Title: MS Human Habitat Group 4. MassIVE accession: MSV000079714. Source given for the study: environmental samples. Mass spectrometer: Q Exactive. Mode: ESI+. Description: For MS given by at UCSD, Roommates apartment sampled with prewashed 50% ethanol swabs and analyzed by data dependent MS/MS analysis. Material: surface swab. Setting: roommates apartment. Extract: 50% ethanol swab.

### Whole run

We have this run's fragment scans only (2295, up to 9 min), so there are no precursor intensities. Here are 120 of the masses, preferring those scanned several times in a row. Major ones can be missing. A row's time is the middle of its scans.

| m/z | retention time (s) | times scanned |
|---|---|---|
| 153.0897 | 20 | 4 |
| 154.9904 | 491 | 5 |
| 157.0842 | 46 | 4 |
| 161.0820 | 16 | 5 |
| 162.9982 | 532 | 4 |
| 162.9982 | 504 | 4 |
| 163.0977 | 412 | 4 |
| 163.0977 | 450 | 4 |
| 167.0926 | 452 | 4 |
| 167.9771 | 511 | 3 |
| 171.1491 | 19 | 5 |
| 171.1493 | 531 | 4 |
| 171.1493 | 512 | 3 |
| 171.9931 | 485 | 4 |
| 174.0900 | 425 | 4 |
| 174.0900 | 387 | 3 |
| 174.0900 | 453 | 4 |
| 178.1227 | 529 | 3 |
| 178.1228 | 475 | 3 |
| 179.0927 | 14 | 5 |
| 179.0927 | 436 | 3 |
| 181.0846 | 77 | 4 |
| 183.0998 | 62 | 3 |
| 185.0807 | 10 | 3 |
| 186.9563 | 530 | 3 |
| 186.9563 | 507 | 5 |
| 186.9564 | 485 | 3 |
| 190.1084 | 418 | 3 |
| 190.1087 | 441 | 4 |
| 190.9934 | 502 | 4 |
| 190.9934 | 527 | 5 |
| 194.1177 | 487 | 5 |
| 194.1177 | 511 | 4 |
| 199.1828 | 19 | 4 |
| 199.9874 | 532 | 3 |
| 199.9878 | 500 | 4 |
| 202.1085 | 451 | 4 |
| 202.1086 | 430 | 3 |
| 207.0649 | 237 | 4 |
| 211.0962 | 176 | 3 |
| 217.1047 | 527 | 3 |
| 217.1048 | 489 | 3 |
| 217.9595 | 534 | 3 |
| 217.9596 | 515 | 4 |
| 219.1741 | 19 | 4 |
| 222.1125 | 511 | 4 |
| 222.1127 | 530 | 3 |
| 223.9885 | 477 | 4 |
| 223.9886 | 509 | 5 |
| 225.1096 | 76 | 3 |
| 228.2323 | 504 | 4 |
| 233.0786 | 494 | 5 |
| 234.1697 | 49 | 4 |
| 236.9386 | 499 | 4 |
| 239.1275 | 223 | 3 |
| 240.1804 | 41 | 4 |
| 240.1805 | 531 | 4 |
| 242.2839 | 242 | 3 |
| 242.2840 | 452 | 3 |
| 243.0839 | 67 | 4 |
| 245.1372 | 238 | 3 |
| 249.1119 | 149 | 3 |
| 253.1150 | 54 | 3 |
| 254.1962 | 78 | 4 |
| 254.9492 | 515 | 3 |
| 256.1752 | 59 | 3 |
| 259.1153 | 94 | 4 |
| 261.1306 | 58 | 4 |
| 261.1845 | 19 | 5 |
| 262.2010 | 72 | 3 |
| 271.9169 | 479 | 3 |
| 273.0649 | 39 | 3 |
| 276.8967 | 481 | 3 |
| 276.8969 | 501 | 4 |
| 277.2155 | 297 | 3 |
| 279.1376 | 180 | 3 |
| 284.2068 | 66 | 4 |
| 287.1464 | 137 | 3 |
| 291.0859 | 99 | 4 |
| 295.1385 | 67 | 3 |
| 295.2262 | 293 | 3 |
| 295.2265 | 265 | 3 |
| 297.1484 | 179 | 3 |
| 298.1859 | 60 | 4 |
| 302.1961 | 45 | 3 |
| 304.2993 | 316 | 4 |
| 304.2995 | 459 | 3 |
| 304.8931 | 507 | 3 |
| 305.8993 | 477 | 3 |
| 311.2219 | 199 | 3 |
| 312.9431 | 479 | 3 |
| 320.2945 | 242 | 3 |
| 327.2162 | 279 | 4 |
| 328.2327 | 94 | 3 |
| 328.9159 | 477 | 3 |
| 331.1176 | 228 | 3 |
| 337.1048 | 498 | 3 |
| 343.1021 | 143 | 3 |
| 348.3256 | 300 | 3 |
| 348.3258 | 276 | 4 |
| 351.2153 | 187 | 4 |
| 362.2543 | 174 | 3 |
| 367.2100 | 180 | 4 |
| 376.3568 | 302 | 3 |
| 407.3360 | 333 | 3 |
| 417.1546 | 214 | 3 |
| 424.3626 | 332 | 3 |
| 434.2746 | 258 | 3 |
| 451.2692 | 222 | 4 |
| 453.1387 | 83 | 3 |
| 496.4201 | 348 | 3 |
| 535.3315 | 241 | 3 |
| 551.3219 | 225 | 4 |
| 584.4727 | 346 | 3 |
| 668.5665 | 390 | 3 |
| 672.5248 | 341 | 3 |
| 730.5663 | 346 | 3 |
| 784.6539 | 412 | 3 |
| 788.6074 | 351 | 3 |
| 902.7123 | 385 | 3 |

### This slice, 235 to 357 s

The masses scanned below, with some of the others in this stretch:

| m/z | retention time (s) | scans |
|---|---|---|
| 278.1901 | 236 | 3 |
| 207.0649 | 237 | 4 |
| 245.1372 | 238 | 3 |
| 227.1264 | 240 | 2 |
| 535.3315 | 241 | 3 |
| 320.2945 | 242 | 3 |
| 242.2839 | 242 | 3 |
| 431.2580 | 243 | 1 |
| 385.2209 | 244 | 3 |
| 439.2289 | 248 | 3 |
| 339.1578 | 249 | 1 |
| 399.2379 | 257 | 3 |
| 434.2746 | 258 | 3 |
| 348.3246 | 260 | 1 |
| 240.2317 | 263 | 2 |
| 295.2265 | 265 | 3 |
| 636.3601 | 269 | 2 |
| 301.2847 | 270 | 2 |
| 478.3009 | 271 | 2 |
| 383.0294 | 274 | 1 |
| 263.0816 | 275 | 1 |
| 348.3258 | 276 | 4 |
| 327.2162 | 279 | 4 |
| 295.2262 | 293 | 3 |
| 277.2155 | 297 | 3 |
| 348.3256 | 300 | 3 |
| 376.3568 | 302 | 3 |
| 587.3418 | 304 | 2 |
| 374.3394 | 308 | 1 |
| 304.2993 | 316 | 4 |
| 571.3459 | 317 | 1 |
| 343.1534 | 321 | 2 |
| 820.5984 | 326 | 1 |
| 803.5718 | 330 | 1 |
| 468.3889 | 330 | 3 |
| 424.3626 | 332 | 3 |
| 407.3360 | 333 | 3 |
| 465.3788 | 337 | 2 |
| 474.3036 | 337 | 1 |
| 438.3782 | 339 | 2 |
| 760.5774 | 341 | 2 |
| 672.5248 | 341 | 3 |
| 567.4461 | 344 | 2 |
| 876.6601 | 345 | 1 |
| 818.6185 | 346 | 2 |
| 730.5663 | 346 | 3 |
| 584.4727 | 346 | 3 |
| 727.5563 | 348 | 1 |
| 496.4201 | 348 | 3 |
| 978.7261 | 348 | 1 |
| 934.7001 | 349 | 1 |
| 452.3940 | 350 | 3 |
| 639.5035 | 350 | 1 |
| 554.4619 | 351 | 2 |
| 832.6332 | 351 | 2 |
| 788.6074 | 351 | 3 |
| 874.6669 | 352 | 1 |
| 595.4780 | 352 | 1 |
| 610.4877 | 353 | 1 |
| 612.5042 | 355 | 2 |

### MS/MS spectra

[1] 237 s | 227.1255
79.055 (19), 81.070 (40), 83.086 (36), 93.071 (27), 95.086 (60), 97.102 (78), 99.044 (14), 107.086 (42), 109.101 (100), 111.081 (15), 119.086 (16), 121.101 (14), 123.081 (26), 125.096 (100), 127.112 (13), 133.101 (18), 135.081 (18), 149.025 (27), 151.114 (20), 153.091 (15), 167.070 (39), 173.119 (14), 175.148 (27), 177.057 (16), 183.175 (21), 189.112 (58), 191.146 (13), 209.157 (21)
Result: Fragments with one fitting formula: 127.112 C8H15O+, 97.102 C7H13+, 83.086 C6H11+. No confident formula. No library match.

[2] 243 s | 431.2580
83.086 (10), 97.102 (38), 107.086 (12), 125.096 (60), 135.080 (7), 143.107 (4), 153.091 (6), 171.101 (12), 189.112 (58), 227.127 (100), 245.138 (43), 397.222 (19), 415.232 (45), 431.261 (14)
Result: Fragments with one fitting formula: 107.086 C8H11+, 97.102 C7H13+, 83.086 C6H11+. No confident formula. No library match.

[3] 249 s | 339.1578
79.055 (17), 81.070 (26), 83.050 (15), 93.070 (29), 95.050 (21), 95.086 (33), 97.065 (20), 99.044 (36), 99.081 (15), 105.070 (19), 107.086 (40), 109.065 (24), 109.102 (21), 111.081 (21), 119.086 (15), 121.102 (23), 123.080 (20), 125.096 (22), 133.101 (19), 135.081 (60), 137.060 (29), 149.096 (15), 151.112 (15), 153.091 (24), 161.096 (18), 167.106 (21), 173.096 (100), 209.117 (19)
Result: Ranked ion formulas (unconfirmed): C21H23O4+, score 0.58. If C21H23O4+: fragment formulas: 209.117 C12H17O3+, 173.096 C12H13O+, 167.106 C10H15O2+, 161.096 C11H13O+, 153.091 C9H13O2+, 151.112 C10H15O+, 149.096 C10H13O+, 137.060 C8H9O2+, 135.081 C9H11O+, 125.096 C8H13O+, 123.080 C8H11O+, 121.102 C9H13+, 119.086 C9H11+, 111.081 C7H11O+, 109.102 C8H13+, 109.065 C7H9O+, 107.086 C8H11+, 105.070 C8H9+, 99.081 C6H11O+, 99.044 C5H7O2+, 97.065 C6H9O+, 95.086 C7H11+, 95.050 C6H7O+, 93.070 C7H9+, 83.050 C5H7O+, 81.070 C6H9+, 79.055 C6H7+. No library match. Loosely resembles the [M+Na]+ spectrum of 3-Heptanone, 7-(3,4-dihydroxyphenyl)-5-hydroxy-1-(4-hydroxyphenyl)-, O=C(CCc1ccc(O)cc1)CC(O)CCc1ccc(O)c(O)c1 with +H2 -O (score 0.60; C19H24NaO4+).

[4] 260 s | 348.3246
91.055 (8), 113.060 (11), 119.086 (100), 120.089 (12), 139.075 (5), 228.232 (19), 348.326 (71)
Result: The ion is C23H42NO+. This scan alone may not settle the call.
Peak formulas, by exact mass:
  348.326 precursor
  228.232 C14H30NO+ (loss of C9H12)
  119.086 C9H11+
  91.055 C7H7+

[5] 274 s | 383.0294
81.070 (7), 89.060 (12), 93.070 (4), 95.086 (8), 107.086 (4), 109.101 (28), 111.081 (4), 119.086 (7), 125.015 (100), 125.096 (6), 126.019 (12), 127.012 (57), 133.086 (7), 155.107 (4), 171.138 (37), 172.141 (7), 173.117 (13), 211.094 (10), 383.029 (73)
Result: Fragments with one fitting formula: 119.086 C9H11+, 109.101 C8H13+, 95.086 C7H11+, 89.060 C4H9O2+, 81.070 C6H9+. No confident formula. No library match.

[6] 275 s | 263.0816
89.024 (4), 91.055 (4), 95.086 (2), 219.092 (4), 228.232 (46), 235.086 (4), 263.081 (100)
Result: Fragments with one fitting formula: 91.055 C7H7+, 89.024 C3H5O3+. No confident formula. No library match.

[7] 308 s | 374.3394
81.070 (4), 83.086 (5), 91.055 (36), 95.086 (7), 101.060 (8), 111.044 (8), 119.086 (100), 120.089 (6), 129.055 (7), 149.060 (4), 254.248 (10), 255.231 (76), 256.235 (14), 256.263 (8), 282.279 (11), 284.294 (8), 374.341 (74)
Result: Fragments with one fitting formula: 119.086 C9H11+, 111.044 C6H7O2+, 101.060 C5H9O2+, 95.086 C7H11+, 91.055 C7H7+. Possible markers: 91.055 (benzyl or tropylium). No confident formula. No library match.

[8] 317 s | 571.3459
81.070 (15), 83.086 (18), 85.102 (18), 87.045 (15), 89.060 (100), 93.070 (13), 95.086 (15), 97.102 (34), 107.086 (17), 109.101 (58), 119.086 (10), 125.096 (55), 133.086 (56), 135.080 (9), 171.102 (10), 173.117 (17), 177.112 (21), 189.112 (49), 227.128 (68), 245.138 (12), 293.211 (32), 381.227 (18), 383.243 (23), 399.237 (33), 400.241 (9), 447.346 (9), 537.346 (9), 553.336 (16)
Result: Best ion formula, uncertain: C30H51O10+.
Peak formulas, by exact mass:
  553.336 C30H49O9+ (loss of H2O)
  447.346 C28H47O4+ (loss of C2H4O6)
  399.237 C21H35O7+ (loss of C9H16O3)
  383.243 C21H35O6+ (loss of C9H16O4)
  381.227 C21H33O6+ (loss of C9H18O4)
  293.211 C18H29O3+
  245.138 C12H21O5+
  227.128 C12H19O4+
  189.112 C9H17O4+
  177.112 C8H17O4+
  173.117 C9H17O3+
  171.102 C9H15O3+
  135.080 C9H11O+
  125.096 C8H13O+
  119.086 C9H11+
  109.101 C8H13+
  107.086 C8H11+
  97.102 C7H13+
  95.086 C7H11+
  93.070 C7H9+
  89.060 C4H9O2+
  87.045 C4H7O2+
  85.102 C6H13+
  83.086 C6H11+
  81.070 C6H9+

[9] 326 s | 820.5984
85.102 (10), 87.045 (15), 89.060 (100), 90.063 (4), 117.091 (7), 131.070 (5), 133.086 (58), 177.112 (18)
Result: Tentatively CCCCCCCCCCCCOCCOCCOCCOCCOCCOCCOCCOCCOCCOCCOCCOCCOCCOCCO or a related isomer (C40H82O15, [M+NH4]+). Class: Organooxygen compounds.
Peak formulas, by exact mass:
  177.112 C8H17O4+
  131.070 C6H11O3+
  117.091 C6H13O2+
  89.060 C4H9O2+
  87.045 C4H7O2+
  85.102 C6H13+

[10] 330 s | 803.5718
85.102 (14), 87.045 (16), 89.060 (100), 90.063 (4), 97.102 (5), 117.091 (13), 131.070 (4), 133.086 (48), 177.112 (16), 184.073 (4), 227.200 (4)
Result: Elutes with scan 9, and together they fit one molecule, C40H82O15, as [M+NH4]+ there and [M+H]+ here. So this ion is probably C40H83O15+.
Structure candidates for C40H82O15 [M+H]+, most likely first:
  CCCCCCCCCCCCOCCOCCOCCOCCOCCOCCOCCOCCOCCOCCOCCOCCOCCOCCO (0.44)
  something else (0.56)
Peak formulas, by exact mass:
  227.200 C14H27O2+
  177.112 C8H17O4+
  131.070 C6H11O3+
  117.091 C6H13O2+
  97.102 C7H13+
  89.060 C4H9O2+
  87.045 C4H7O2+
  85.102 C6H13+

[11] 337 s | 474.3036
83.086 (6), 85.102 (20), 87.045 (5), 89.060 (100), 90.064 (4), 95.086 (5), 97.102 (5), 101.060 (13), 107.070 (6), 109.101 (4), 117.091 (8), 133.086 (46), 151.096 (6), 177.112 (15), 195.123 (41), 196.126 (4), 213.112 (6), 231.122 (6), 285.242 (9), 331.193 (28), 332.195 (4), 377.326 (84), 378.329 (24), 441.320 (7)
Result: Fragments with one fitting formula: 107.070 C4H11O3+, 101.060 C5H9O2+, 97.102 C7H13+, 95.086 C7H11+, 89.060 C4H9O2+, 87.045 C4H7O2+, 85.102 C6H13+, 83.086 C6H11+. Possible markers: 89.060 (polyethylene glycol unit). No confident formula. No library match.

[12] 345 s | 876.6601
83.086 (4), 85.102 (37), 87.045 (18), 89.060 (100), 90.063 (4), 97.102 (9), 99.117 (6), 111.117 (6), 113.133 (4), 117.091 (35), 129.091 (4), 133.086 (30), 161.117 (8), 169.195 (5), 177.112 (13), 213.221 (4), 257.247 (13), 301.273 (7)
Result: Tentatively CCCCCCCCCCCCCCCCOCCOCCOCCOCCOCCOCCOCCOCCOCCOCCOCCOCCOCCOCCO or a related isomer (C44H90O15, [M+NH4]+). Class: Organooxygen compounds.
Structure candidates for C44H90O15 [M+NH4]+, most likely first:
  CCCCCCCCCCCCCCCCOCCOCCOCCOCCOCCOCCOCCOCCOCCOCCOCCOCCOCCOCCO (0.43)
  something else (0.57)
Peak formulas, by exact mass:
  301.273 C18H37O3+
  257.247 C16H33O2+
  213.221 C14H29O+
  177.112 C8H17O4+
  169.195 C12H25+
  161.117 C8H17O3+
  129.091 C7H13O2+
  117.091 C6H13O2+
  113.133 C8H17+
  111.117 C8H15+
  99.117 C7H15+
  97.102 C7H13+
  89.060 C4H9O2+
  87.045 C4H7O2+
  85.102 C6H13+
  83.086 C6H11+

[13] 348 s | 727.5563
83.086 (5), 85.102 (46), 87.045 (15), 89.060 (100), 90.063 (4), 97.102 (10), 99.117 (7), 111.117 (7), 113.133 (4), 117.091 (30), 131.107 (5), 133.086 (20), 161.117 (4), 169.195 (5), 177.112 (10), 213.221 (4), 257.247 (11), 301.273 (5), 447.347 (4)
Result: C38H79O12+; most likely C38H78O12 as [M+H]+. No structure assigned. Class: Organooxygen compounds.
Structure candidates for C38H78O12 [M+H]+, most likely first:
  CCCCCCCCCCCCOCCOCCOCCOCCOCCOCCOCCOCCOCCOCCOCCOCCCC (0.06)
  CCCCCCCCCCCCOCCOCCOCCOCC(C)OCC(C)OCC(C)OCC(C)OCCOCCOCCOCCO (in silico) (0.04)
  CCCCCCCCCCCCOCCOCC(C)OCC(C)OCC(C)OCC(C)OCCOCCOCCOCCOCCOCCO (in silico) (0.03)
  CCCCCCCCCCCCOCCOCCOCC(C)OCC(C)OCC(C)OCC(C)OCCOCCOCCOCCOCCO (in silico) (0.03)
  something else (0.84)
Peak formulas, by exact mass:
  301.273 C18H37O3+
  257.247 C16H33O2+
  213.221 C14H29O+
  177.112 C8H17O4+
  169.195 C12H25+
  161.117 C8H17O3+
  131.107 C7H15O2+
  117.091 C6H13O2+
  113.133 C8H17+
  111.117 C8H15+
  99.117 C7H15+
  97.102 C7H13+
  89.060 C4H9O2+
  87.045 C4H7O2+
  85.102 C6H13+
  83.086 C6H11+

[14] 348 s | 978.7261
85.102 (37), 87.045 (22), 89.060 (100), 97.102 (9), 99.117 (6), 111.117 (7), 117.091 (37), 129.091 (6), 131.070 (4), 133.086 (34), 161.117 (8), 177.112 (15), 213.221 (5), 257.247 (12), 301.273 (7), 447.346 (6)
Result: C49H104NO17+; most likely C49H100O17 as [M+NH4]+. No structure assigned.
Peak formulas, by exact mass:
  447.346 C28H47O4+
  301.273 C18H37O3+
  257.247 C16H33O2+
  213.221 C14H29O+
  177.112 C8H17O4+
  161.117 C8H17O3+
  131.070 C6H11O3+
  129.091 C7H13O2+
  117.091 C6H13O2+
  111.117 C8H15+
  99.117 C7H15+
  97.102 C7H13+
  89.060 C4H9O2+
  87.045 C4H7O2+
  85.102 C6H13+

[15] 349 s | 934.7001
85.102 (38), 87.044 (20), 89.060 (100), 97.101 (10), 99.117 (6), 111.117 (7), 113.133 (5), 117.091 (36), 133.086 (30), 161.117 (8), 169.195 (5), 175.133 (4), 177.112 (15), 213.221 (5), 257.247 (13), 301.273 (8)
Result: C47H100NO16+; most likely C47H96O16 as [M+NH4]+. No structure assigned.
Peak formulas, by exact mass:
  301.273 C18H37O3+
  257.247 C16H33O2+
  213.221 C14H29O+
  177.112 C8H17O4+
  175.133 C9H19O3+
  169.195 C12H25+
  161.117 C8H17O3+
  117.091 C6H13O2+
  113.133 C8H17+
  111.117 C8H15+
  99.117 C7H15+
  97.101 C7H13+
  89.060 C4H9O2+
  87.044 C4H7O2+
  85.102 C6H13+

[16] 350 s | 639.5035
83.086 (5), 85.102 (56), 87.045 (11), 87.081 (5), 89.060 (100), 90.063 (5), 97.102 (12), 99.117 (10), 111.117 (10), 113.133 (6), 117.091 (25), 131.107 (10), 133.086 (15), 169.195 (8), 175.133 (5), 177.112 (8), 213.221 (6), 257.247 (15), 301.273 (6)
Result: Tentatively CCCCCCCCCCCCCCCCOCCOCCOCCOCCOCCOCCOCCOCCOCCO or a related isomer (C34H70O10, [M+H]+). Class: Organooxygen compounds.
Peak formulas, by exact mass:
  301.273 C18H37O3+
  257.247 C16H33O2+
  213.221 C14H29O+
  175.133 C9H19O3+
  169.195 C12H25+
  131.107 C7H15O2+
  117.091 C6H13O2+
  113.133 C8H17+
  111.117 C8H15+
  99.117 C7H15+
  97.102 C7H13+
  87.081 C5H11O+
  87.045 C4H7O2+
  85.102 C6H13+
  83.086 C6H11+

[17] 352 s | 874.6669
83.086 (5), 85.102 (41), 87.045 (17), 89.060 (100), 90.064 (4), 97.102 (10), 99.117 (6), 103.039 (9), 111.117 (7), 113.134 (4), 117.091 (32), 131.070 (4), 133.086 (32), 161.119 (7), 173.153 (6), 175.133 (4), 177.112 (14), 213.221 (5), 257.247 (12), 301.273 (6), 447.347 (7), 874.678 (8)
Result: Fragments with one fitting formula: 111.117 C8H15+, 103.039 C4H7O3+, 99.117 C7H15+, 97.102 C7H13+, 89.060 C4H9O2+, 87.045 C4H7O2+, 85.102 C6H13+. Possible markers: 89.060 (polyethylene glycol unit). No confident formula. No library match.

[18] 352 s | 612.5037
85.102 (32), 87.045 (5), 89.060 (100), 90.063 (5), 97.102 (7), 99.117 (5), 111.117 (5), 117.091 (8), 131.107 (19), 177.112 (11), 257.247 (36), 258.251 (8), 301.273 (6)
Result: Tentatively CCCCCCCCCCCCCCCCOCCOCCOCCOCCOCCOCCOCCOCCO or a related isomer (C32H66O9, [M+NH4]+). Class: Organooxygen compounds.
Peak formulas, by exact mass:
  301.273 C18H37O3+
  257.247 C16H33O2+
  131.107 C7H15O2+
  117.091 C6H13O2+
  111.117 C8H15+
  99.117 C7H15+
  97.102 C7H13+
  87.045 C4H7O2+
  85.102 C6H13+

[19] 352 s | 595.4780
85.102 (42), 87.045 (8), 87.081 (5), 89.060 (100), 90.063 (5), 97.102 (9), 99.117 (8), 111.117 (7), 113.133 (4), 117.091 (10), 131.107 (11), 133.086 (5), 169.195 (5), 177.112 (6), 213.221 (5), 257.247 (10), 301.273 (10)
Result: Appears at about the same time as scan 18, and together they fit one molecule, C32H66O9, as [M+NH4]+ there and [M+H]+ here. The ion is then C32H67O9+.
Peak formulas, by exact mass:
  301.273 C18H37O3+
  257.247 C16H33O2+
  213.221 C14H29O+
  169.195 C12H25+
  131.107 C7H15O2+
  117.091 C6H13O2+
  113.133 C8H17+
  111.117 C8H15+
  99.117 C7H15+
  97.102 C7H13+
  87.081 C5H11O+
  87.045 C4H7O2+
  85.102 C6H13+

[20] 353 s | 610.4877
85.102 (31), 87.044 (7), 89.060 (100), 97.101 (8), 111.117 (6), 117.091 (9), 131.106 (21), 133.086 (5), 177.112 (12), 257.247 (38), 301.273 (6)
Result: Best ion formula, uncertain: C32H68NO9+.
Structure candidates for C32H64O9 [M+NH4]+, most likely first:
  C=CCOCCOCCOCCOCCOCCOCCOCCOCCOCCCCCCCCCCCCC (0.24)
  something else (0.76)
Peak formulas, by exact mass:
  301.273 C18H37O3+
  257.247 C16H33O2+
  131.106 C7H15O2+
  117.091 C6H13O2+
  111.117 C8H15+
  97.101 C7H13+
  87.044 C4H7O2+
  85.102 C6H13+

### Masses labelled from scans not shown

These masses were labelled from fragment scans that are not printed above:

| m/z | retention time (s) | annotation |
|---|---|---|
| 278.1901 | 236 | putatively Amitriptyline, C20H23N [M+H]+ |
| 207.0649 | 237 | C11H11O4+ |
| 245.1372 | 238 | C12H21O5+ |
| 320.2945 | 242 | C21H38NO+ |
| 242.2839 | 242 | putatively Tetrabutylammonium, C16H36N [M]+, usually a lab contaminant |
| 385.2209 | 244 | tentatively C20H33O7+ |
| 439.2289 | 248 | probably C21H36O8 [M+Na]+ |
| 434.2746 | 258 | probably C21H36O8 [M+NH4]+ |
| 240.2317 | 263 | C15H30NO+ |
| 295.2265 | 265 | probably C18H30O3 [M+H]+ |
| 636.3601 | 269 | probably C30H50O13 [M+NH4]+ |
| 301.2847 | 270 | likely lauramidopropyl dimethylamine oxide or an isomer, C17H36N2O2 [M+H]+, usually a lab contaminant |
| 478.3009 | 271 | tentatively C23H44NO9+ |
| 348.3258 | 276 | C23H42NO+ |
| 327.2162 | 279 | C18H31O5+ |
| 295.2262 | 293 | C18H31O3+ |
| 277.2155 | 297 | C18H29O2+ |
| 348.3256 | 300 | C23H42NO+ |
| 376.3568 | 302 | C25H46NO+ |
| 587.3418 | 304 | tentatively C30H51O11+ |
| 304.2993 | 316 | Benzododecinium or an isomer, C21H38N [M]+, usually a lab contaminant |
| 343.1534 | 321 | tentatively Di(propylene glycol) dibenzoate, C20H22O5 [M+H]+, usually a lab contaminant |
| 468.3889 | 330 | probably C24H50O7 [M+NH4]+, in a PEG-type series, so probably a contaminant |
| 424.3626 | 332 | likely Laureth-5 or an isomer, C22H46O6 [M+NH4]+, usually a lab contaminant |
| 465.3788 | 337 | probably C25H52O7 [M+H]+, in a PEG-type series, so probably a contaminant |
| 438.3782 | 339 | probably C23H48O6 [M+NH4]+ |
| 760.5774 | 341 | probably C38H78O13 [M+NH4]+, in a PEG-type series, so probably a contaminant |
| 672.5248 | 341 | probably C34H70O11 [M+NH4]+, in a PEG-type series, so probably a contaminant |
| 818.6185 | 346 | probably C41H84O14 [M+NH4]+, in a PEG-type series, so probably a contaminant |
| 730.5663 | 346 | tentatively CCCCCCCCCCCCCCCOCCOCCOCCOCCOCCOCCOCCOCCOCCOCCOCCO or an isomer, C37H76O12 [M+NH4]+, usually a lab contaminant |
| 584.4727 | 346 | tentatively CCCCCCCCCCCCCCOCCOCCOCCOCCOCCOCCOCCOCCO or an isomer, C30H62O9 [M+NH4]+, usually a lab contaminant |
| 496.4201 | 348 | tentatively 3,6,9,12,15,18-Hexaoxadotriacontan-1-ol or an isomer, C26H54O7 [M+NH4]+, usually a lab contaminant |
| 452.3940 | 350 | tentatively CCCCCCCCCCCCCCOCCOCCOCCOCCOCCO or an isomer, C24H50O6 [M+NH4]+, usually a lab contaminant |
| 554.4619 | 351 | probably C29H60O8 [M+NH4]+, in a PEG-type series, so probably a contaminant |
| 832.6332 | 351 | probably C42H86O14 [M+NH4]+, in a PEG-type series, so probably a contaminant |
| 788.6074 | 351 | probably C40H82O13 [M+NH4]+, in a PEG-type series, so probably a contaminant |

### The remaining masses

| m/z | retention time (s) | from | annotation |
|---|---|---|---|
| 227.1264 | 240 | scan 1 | no label |
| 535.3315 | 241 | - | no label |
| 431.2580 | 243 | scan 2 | no label |
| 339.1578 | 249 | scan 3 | no label |
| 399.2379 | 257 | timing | probably [M+H-H2O]+ of the molecule that gives 434.2746 (C21H36O8) |
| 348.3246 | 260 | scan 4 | probably C23H42NO+ |
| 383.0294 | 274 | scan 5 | no label |
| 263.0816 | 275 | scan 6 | no label |
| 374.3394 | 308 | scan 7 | no label |
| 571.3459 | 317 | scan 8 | tentatively C30H51O10+ |
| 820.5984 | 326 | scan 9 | tentatively CCCCCCCCCCCCOCCOCCOCCOCCOCCOCCOCCOCCOCCOCCOCCOCCOCCOCCO or an isomer, C40H82O15 [M+NH4]+, usually a lab contaminant |
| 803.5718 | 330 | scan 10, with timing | probably [M+H]+ of the molecule that gives 820.5984 (C40H82O15), usually a lab contaminant |
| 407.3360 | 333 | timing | probably [M+H]+ of the molecule that gives 424.3626 (likely Laureth-5 or an isomer), usually a lab contaminant |
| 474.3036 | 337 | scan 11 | no label |
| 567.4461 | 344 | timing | probably [M+H]+ of the molecule that gives 584.4727 (tentatively CCCCCCCCCCCCCCOCCOCCOCCOCCOCCOCCOCCOCCO or an isomer), usually a lab contaminant |
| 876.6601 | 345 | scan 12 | tentatively CCCCCCCCCCCCCCCCOCCOCCOCCOCCOCCOCCOCCOCCOCCOCCOCCOCCOCCOCCO or an isomer, C44H90O15 [M+NH4]+, usually a lab contaminant |
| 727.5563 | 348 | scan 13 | probably C38H78O12 [M+H]+, in a PEG-type series, so probably a contaminant |
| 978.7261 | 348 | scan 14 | probably C49H100O17 [M+NH4]+, in a PEG-type series, so probably a contaminant |
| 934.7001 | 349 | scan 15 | probably C47H96O16 [M+NH4]+, in a PEG-type series, so probably a contaminant |
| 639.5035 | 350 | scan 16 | tentatively CCCCCCCCCCCCCCCCOCCOCCOCCOCCOCCOCCOCCOCCOCCO or an isomer, C34H70O10 [M+H]+, usually a lab contaminant |
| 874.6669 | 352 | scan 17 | no label |
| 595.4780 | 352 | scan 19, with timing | probably [M+H]+ of the molecule that gives 612.5042 (tentatively CCCCCCCCCCCCCCCCOCCOCCOCCOCCOCCOCCOCCOCCO or an isomer), usually a lab contaminant |
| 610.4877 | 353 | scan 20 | tentatively C32H68NO9+ |
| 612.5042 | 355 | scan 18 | tentatively CCCCCCCCCCCCCCCCOCCOCCOCCOCCOCCOCCOCCOCCO or an isomer, C32H66O9 [M+NH4]+, usually a lab contaminant |

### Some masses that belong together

- At 258 s, 2 masses probably come from one molecule, C21H36O8: 434.2746 [M+NH4]+ and 399.2379 [M+H-H2O]+.
- At 326 s, 2 masses probably come from one molecule, tentatively CCCCCCCCCCCCOCCOCCOCCOCCOCCOCCOCCOCCOCCOCCOCCOCCOCCOCCO or an isomer (C40H82O15), usually a lab contaminant: 820.5984 [M+NH4]+ and 803.5718 [M+H]+.
- At 332 s, 2 masses probably come from one molecule, likely Laureth-5 or an isomer (C22H46O6), usually a lab contaminant: 424.3626 [M+NH4]+ and 407.3360 [M+H]+.
- At 346 s, 2 masses probably come from one molecule, tentatively CCCCCCCCCCCCCCOCCOCCOCCOCCOCCOCCOCCOCCO or an isomer (C30H62O9), usually a lab contaminant: 584.4727 [M+NH4]+ and 567.4461 [M+H]+.
- At 355 s, 2 masses probably come from one molecule, tentatively CCCCCCCCCCCCCCCCOCCOCCOCCOCCOCCOCCOCCOCCO or an isomer (C32H66O9), usually a lab contaminant: 612.5042 [M+NH4]+ and 595.4780 [M+H]+.